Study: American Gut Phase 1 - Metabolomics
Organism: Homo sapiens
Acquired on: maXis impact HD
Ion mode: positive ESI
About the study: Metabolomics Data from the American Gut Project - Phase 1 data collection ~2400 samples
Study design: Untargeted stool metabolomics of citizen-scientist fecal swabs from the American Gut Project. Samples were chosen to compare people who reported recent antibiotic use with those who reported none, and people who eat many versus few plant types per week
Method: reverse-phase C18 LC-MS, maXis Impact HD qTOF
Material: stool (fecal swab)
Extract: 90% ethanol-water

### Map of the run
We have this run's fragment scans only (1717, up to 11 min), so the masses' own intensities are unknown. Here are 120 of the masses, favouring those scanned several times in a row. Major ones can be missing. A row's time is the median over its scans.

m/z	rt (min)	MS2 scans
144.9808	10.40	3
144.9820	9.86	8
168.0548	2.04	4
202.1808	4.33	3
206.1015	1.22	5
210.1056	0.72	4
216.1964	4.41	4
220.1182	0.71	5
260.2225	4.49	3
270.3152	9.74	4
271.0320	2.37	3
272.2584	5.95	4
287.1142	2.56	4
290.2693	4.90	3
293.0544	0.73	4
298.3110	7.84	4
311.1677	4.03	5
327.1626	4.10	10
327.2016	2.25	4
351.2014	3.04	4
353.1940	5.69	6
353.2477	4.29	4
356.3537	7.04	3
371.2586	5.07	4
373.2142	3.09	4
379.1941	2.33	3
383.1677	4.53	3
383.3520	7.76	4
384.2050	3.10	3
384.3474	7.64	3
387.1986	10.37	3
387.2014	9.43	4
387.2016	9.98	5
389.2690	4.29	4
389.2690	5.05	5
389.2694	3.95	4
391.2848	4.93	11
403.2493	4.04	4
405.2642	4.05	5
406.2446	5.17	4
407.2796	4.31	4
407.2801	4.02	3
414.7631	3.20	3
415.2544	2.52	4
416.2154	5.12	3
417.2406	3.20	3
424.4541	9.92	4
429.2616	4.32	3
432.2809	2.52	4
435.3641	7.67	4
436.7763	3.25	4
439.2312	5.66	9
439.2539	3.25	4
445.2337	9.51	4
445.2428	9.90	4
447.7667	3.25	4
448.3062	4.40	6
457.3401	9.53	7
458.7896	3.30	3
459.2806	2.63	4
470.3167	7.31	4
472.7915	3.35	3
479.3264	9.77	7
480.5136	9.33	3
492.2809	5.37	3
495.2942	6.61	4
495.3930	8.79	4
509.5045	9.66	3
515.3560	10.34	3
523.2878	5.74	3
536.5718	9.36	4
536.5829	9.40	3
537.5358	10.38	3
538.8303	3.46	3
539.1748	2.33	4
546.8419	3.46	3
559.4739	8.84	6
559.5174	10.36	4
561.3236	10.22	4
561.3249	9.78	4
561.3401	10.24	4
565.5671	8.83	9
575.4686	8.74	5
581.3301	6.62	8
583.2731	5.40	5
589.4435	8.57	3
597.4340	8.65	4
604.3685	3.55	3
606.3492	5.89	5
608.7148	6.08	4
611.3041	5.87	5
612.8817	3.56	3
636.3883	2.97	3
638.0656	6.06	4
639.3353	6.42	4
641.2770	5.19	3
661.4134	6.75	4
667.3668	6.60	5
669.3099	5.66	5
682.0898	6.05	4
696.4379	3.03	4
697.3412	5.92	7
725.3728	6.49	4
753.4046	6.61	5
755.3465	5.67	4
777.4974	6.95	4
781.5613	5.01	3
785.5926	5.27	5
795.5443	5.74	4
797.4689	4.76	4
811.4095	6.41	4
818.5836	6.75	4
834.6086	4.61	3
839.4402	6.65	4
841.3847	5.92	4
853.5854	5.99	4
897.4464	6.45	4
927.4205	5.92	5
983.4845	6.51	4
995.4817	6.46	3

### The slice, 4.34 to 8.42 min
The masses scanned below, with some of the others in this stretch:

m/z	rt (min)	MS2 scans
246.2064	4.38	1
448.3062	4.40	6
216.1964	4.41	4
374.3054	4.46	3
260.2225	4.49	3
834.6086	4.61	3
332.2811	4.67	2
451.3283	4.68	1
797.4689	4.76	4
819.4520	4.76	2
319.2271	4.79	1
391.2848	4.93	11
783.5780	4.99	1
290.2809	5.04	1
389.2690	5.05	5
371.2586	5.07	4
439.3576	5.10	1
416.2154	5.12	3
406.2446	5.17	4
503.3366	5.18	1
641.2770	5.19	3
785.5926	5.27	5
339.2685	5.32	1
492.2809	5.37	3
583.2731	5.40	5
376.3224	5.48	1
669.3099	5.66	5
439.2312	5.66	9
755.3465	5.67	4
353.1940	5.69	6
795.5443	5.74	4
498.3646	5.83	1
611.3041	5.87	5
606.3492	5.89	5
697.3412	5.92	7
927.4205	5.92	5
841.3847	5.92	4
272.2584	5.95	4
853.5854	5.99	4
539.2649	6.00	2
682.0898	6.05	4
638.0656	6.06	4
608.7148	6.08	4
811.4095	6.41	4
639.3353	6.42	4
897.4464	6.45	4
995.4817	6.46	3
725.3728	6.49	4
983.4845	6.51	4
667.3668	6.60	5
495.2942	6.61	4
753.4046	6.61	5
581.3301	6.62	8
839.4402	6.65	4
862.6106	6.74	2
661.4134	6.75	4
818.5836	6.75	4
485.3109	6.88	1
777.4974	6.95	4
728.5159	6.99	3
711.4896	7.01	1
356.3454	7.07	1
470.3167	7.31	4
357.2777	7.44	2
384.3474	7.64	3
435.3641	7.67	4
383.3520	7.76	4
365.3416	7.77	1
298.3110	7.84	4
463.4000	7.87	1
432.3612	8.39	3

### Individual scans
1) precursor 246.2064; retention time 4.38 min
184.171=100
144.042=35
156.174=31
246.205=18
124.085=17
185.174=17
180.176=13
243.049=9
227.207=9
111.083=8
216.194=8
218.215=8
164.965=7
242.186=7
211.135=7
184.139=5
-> Tentative composition C13H28NO3+. A better scan would help confirm this.

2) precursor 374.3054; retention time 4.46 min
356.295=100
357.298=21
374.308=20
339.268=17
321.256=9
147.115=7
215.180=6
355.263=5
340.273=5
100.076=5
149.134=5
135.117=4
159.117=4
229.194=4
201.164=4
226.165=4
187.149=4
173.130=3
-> Tentative composition C24H40NO2+. (p = 0.70).
Assigned peaks: 374.308: C24H40NO2+ precursor | 356.295: C24H38NO+ (loss of H2O) | 339.268: C24H35O+ (loss of H2O + NH3) | 321.256: C24H33+ (loss of 2 H2O + NH3) | 229.194: C17H25+ (loss of C7H15NO2) | 215.180: C16H23+ (loss of C8H17NO2) | 159.117: C12H15+ | 135.117: C10H15+ | 100.076: C5H10NO+
Ranked candidates: CC(CCC(N)=O)C1CCC2C3CC=C4CC(O)CCC4(C)C3CCC12C as [M+H]+: 18% | CC(CCC(N)=O)C1CCC2C3C(O)CC4CC(O)CCC4(C)C3CCC12C as [M+H-H2O]+: 5% | CC(CCC(N)=O)C1CCC2C3CC(O)C4CC(O)CCC4(C)C3CCC12C as [M+H-H2O]+ (in silico): 4% | something else: 73%

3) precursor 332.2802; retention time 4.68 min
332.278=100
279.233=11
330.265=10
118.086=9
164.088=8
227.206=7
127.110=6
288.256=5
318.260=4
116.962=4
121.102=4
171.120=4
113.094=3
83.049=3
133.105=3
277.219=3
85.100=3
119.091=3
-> Tentative composition C18H38NO4+. A better scan would help confirm this.

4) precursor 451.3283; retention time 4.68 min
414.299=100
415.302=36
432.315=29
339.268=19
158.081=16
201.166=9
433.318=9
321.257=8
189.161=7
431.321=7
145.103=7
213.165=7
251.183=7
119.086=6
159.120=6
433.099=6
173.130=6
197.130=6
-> By mass alone: 158.081 C7H12NO3+, 119.086 C9H11+. No formula scored well. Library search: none.

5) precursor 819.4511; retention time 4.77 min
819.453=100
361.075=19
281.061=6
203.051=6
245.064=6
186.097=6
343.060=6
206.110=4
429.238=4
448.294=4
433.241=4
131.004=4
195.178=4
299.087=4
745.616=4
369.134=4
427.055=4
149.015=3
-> C42H68NaO14+; most likely C42H68O14 as [M+Na]+. No structure assigned. (p = 0.77).
Assigned peaks: 819.453: C42H68NaO14+ precursor | 343.060: C21H11O5+ | 299.087: C15H16NaO5+ | 245.064: C10H13O7+ | 206.110: C16H14+•
Ranked candidates for C42H68O14 [M+Na]+: Soyasaponin III, CC1(C)CC(O)C2(C)CCC3(C)C(=CCC4C5(C)CCC(OC6OC(C(=O)O)C(O)C(O)C6OC6OC(CO)C(O)C(O)C6O)C(C)(CO)C5CCC43C)C2C1: 38% | CC1(C)CCC2(CO)C(O)CC3(C)C(=CCC4C5(C)CCC(OC6OC(C(=O)O)C(O)C(OC7OC(CO)C(O)C(O)C7O)C6O)C(C)(C)C5CCC43C)C2C1: 3% | something else: 59%

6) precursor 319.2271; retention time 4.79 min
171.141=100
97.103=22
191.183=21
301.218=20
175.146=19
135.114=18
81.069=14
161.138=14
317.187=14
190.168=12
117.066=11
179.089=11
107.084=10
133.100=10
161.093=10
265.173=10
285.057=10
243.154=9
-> Tentative composition C20H31O3+. Some main peaks are unassigned, so the spectrum may be mixed.

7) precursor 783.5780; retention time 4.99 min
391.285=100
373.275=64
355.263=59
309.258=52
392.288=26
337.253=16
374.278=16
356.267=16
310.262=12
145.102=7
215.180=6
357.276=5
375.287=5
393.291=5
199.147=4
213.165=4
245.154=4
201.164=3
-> Tentatively CC(CCC(=O)O)C1CCC2C3C(O)CC4CC(OC(=O)CCC(C)C5CCC6C7C(O)CC8CC(O)CCC8(C)C7CC(O)C56C)CCC4(C)C3CCC12C or a related isomer (C48H78O8, [M+H]+). A better scan would help confirm this. (p = 0.51).
Assigned peaks: 391.285: C24H39O4+ | 375.287: C24H39O3+ | 373.275: C24H37O3+ | 357.276: C24H37O2+ | 355.263: C24H35O2+ | 337.253: C24H33O+ | 309.258: C23H33+ | 215.180: C16H23+ | 199.147: C15H19+
Ranked candidates for C48H78O8 [M+H]+: CC(CCC(=O)O)C1CCC2C3C(O)CC4CC(OC(=O)CCC(C)C5CCC6C7C(O)CC8CC(O)CCC8(C)C7CC(O)C56C)CCC4(C)C3CCC12C: 27% | CC(CCC(=O)OC1CCC2(C)C(C1)CC(O)C1C2CC(O)C2(C)C(C(C)CCC(=O)O)CCC12)C1CCC2C3CCC4CC(O)CCC4(C)C3CC(O)C12C: 7% | CC(CCC(=O)OC1CCC2(C)C(C1)CC(O)C1C2CC(O)C2(C)C(C(C)CCC(=O)O)CCC12)C1CCC2C3C(O)CC4CC(O)CCC4(C)C3CCC12C: 5% | something else: 61%

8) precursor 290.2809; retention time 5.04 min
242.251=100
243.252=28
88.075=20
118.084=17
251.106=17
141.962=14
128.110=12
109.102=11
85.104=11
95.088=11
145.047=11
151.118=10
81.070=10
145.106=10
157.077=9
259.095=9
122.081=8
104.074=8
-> By mass alone: 88.075 C4H10NO+, 81.070 C6H9+. No formula scored well. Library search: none.

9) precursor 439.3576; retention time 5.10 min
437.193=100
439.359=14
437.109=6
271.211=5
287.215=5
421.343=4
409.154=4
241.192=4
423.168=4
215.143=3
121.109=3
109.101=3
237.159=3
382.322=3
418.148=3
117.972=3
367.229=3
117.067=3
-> Tentative composition C30H47O2+. Some main peaks are unassigned, so the spectrum may be mixed.

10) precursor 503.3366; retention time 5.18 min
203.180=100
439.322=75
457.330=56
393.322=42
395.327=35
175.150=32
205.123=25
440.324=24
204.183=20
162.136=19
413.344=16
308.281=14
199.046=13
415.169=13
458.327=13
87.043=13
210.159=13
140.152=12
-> Composition C30H47O6+; not identified further.

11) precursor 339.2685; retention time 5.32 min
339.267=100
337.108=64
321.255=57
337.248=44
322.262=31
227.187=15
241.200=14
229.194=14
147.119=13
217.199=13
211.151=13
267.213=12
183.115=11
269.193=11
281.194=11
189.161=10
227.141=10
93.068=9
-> Tentative composition C24H35O+. A better scan would help confirm this.

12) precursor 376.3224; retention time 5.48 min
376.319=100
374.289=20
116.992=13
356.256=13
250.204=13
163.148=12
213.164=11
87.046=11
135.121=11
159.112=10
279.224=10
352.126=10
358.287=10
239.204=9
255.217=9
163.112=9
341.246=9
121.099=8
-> Tentative composition C24H42NO2+. A better scan would help confirm this.

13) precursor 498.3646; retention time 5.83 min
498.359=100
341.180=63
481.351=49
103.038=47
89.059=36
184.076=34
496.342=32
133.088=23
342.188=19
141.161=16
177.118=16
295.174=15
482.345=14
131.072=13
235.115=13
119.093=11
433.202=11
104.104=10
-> By mass alone: 103.038 C4H7O3+, 89.059 C4H9O2+. Possible markers: 89.059 (polyethylene glycol unit). No formula scored well. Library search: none.

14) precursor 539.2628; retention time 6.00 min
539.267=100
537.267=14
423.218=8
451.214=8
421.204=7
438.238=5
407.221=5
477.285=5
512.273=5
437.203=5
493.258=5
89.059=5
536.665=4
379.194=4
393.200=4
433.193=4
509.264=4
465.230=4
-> Precursor loses CH2O2 to 493.258, C5H8O4 to 407.221. By mass alone: 89.059 C4H9O2+. Possible markers: 89.059 (polyethylene glycol unit). No formula scored well. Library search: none.

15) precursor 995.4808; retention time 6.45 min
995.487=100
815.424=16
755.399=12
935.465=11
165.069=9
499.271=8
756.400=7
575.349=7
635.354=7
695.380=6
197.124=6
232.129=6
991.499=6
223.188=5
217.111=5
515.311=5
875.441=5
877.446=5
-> Tentative composition C48H76NaO20+.

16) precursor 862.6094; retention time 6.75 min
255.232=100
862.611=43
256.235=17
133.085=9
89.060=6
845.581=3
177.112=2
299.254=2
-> Likely CCCCCCCCCCCCCC(=O)OCCOCCOCCOCCOCCOCCOCCOCCOCCOCCOCCOCCOCCOCCO or a close isomer (C42H84O16, [M+NH4]+). (p = 0.78). Likely class: Fatty Acyls.
Assigned peaks: 862.611: C42H88NO16+ precursor | 255.232: C16H31O2+ | 133.085: C6H13O3+ | 89.060: C4H9O2+

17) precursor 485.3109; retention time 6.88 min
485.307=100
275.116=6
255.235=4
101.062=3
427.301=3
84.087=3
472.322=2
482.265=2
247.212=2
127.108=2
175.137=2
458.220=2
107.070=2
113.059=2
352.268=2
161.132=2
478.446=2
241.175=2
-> Tentative composition C24H46NaO8+. A better scan would help confirm this.

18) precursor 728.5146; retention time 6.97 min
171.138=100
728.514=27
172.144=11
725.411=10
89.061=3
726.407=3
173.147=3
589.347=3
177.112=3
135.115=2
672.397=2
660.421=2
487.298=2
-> C36H74NO13+; most likely C36H70O13 as [M+NH4]+. No structure assigned. Another ion of the same compound would help confirm this. (p = 0.74).
Assigned peaks: 728.514: C36H74NO13+ precursor | 171.138: C10H19O2+

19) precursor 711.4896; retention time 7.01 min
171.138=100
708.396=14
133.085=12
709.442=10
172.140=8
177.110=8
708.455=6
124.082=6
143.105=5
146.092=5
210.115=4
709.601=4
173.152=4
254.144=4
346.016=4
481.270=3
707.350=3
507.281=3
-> Appears at about the same time as scan 18, and the two masses fit one molecule, C36H70O13, as [M+NH4]+ there and [M+H]+ here. So this ion is probably C36H71O13+.
Assigned peaks: 171.138: C10H19O2+ | 143.105: C8H15O2+ | 133.085: C6H13O3+

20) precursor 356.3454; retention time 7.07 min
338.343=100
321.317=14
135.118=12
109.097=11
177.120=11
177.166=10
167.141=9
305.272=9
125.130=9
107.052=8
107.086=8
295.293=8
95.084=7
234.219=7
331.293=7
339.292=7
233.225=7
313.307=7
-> By mass alone: 107.086 C8H11+. No formula scored well. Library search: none.

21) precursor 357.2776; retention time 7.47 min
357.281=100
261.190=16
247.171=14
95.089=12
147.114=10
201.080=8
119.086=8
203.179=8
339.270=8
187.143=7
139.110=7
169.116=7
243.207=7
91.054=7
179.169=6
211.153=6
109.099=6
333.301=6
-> Tentative composition C24H37O2+.

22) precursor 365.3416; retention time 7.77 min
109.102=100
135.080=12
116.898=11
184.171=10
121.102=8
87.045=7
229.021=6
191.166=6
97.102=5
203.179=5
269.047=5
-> Tentative composition C24H45O2+. (p = 0.65).
Assigned peaks: 135.080: C9H11O+ | 121.102: C9H13+ | 109.102: C8H13+ | 97.102: C7H13+ | 87.045: C4H7O2+

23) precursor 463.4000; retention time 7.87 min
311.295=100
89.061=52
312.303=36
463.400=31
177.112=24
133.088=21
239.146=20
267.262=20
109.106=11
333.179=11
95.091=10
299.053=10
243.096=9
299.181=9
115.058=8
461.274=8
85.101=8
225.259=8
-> Tentative composition C26H55O6+. Some main peaks are unassigned, so the spectrum may be mixed.

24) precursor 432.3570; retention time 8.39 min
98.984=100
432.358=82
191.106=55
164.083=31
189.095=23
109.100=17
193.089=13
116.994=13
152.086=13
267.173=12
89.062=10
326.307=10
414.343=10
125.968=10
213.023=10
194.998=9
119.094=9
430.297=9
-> By mass alone: 109.100 C8H13+. No formula scored well. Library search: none.

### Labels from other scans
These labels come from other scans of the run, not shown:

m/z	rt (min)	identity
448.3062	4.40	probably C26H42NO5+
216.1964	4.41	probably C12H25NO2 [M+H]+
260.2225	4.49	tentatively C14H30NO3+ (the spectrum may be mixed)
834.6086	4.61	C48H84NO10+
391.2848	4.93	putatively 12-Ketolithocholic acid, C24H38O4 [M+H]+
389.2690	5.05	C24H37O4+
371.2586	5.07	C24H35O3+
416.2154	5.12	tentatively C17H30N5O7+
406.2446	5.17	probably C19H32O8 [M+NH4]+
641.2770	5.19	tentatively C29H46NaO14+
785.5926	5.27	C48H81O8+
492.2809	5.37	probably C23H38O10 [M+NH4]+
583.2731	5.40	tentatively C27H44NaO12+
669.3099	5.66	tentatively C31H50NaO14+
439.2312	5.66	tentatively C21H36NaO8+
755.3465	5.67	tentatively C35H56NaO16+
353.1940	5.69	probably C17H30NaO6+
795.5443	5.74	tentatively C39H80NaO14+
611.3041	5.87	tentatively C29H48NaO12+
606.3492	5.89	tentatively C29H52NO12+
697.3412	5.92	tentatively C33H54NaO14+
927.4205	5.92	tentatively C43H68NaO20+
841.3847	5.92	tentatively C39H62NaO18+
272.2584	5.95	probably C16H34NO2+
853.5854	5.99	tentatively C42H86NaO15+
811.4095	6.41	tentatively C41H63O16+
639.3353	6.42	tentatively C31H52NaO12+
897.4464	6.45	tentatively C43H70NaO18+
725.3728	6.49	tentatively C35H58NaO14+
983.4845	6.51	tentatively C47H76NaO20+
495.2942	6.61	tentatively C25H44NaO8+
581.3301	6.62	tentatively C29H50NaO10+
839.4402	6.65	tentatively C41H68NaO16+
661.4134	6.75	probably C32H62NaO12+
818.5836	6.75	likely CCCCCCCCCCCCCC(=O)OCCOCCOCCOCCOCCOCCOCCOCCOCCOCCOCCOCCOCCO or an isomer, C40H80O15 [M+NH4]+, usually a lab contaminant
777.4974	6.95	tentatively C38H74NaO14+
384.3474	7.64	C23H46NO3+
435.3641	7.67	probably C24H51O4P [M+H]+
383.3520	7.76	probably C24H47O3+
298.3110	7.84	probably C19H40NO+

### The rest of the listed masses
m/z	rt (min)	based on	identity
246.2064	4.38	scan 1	tentatively C13H28NO3+
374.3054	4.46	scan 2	tentatively C24H40NO2+
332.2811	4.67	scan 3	tentatively C18H38NO4+
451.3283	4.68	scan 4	unlabelled
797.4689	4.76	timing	probably [M+H]+ of the molecule that gives 819.4520 (C42H68O14)
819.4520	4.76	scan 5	probably C42H68O14 [M+Na]+
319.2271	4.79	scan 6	tentatively C20H31O3+ (the spectrum may be mixed)
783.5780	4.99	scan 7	tentatively CC(CCC(=O)O)C1CCC2C3C(O)CC4CC(OC(=O)CCC(C)C5CCC6C7C(O)CC8CC(O)CCC8(C)C7CC(O)C56C)CCC4(C)C3CCC12C or an isomer, C48H78O8 [M+H]+
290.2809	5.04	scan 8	unlabelled
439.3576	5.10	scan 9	tentatively C30H47O2+ (the spectrum may be mixed)
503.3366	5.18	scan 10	probably C30H47O6+
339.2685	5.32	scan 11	tentatively C24H35O+
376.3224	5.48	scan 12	tentatively C24H42NO2+
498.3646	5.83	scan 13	unlabelled
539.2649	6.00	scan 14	unlabelled
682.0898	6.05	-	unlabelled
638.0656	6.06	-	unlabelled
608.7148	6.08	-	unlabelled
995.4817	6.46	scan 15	tentatively C48H76NaO20+
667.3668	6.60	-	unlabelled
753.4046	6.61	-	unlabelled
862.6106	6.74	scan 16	likely CCCCCCCCCCCCCC(=O)OCCOCCOCCOCCOCCOCCOCCOCCOCCOCCOCCOCCOCCOCCO or an isomer, C42H84O16 [M+NH4]+, usually a lab contaminant
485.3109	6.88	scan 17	tentatively C24H46NaO8+
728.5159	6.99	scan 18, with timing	probably [M+NH4]+ of the molecule that gives 711.4896 (C36H70O13)
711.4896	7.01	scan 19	probably C36H70O13 [M+H]+
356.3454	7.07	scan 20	unlabelled
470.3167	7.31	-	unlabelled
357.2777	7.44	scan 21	tentatively C24H37O2+
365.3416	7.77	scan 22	tentatively C24H45O2+
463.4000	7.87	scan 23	tentatively C26H55O6+ (the spectrum may be mixed)
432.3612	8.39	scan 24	unlabelled

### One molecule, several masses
- At 4.76 min, 2 masses probably come from one molecule, C42H68O14: 819.4520 [M+Na]+ and 797.4689 [M+H]+.
- At 7.01 min, 2 masses probably come from one molecule, C36H70O13: 711.4896 [M+H]+ and 728.5159 [M+NH4]+.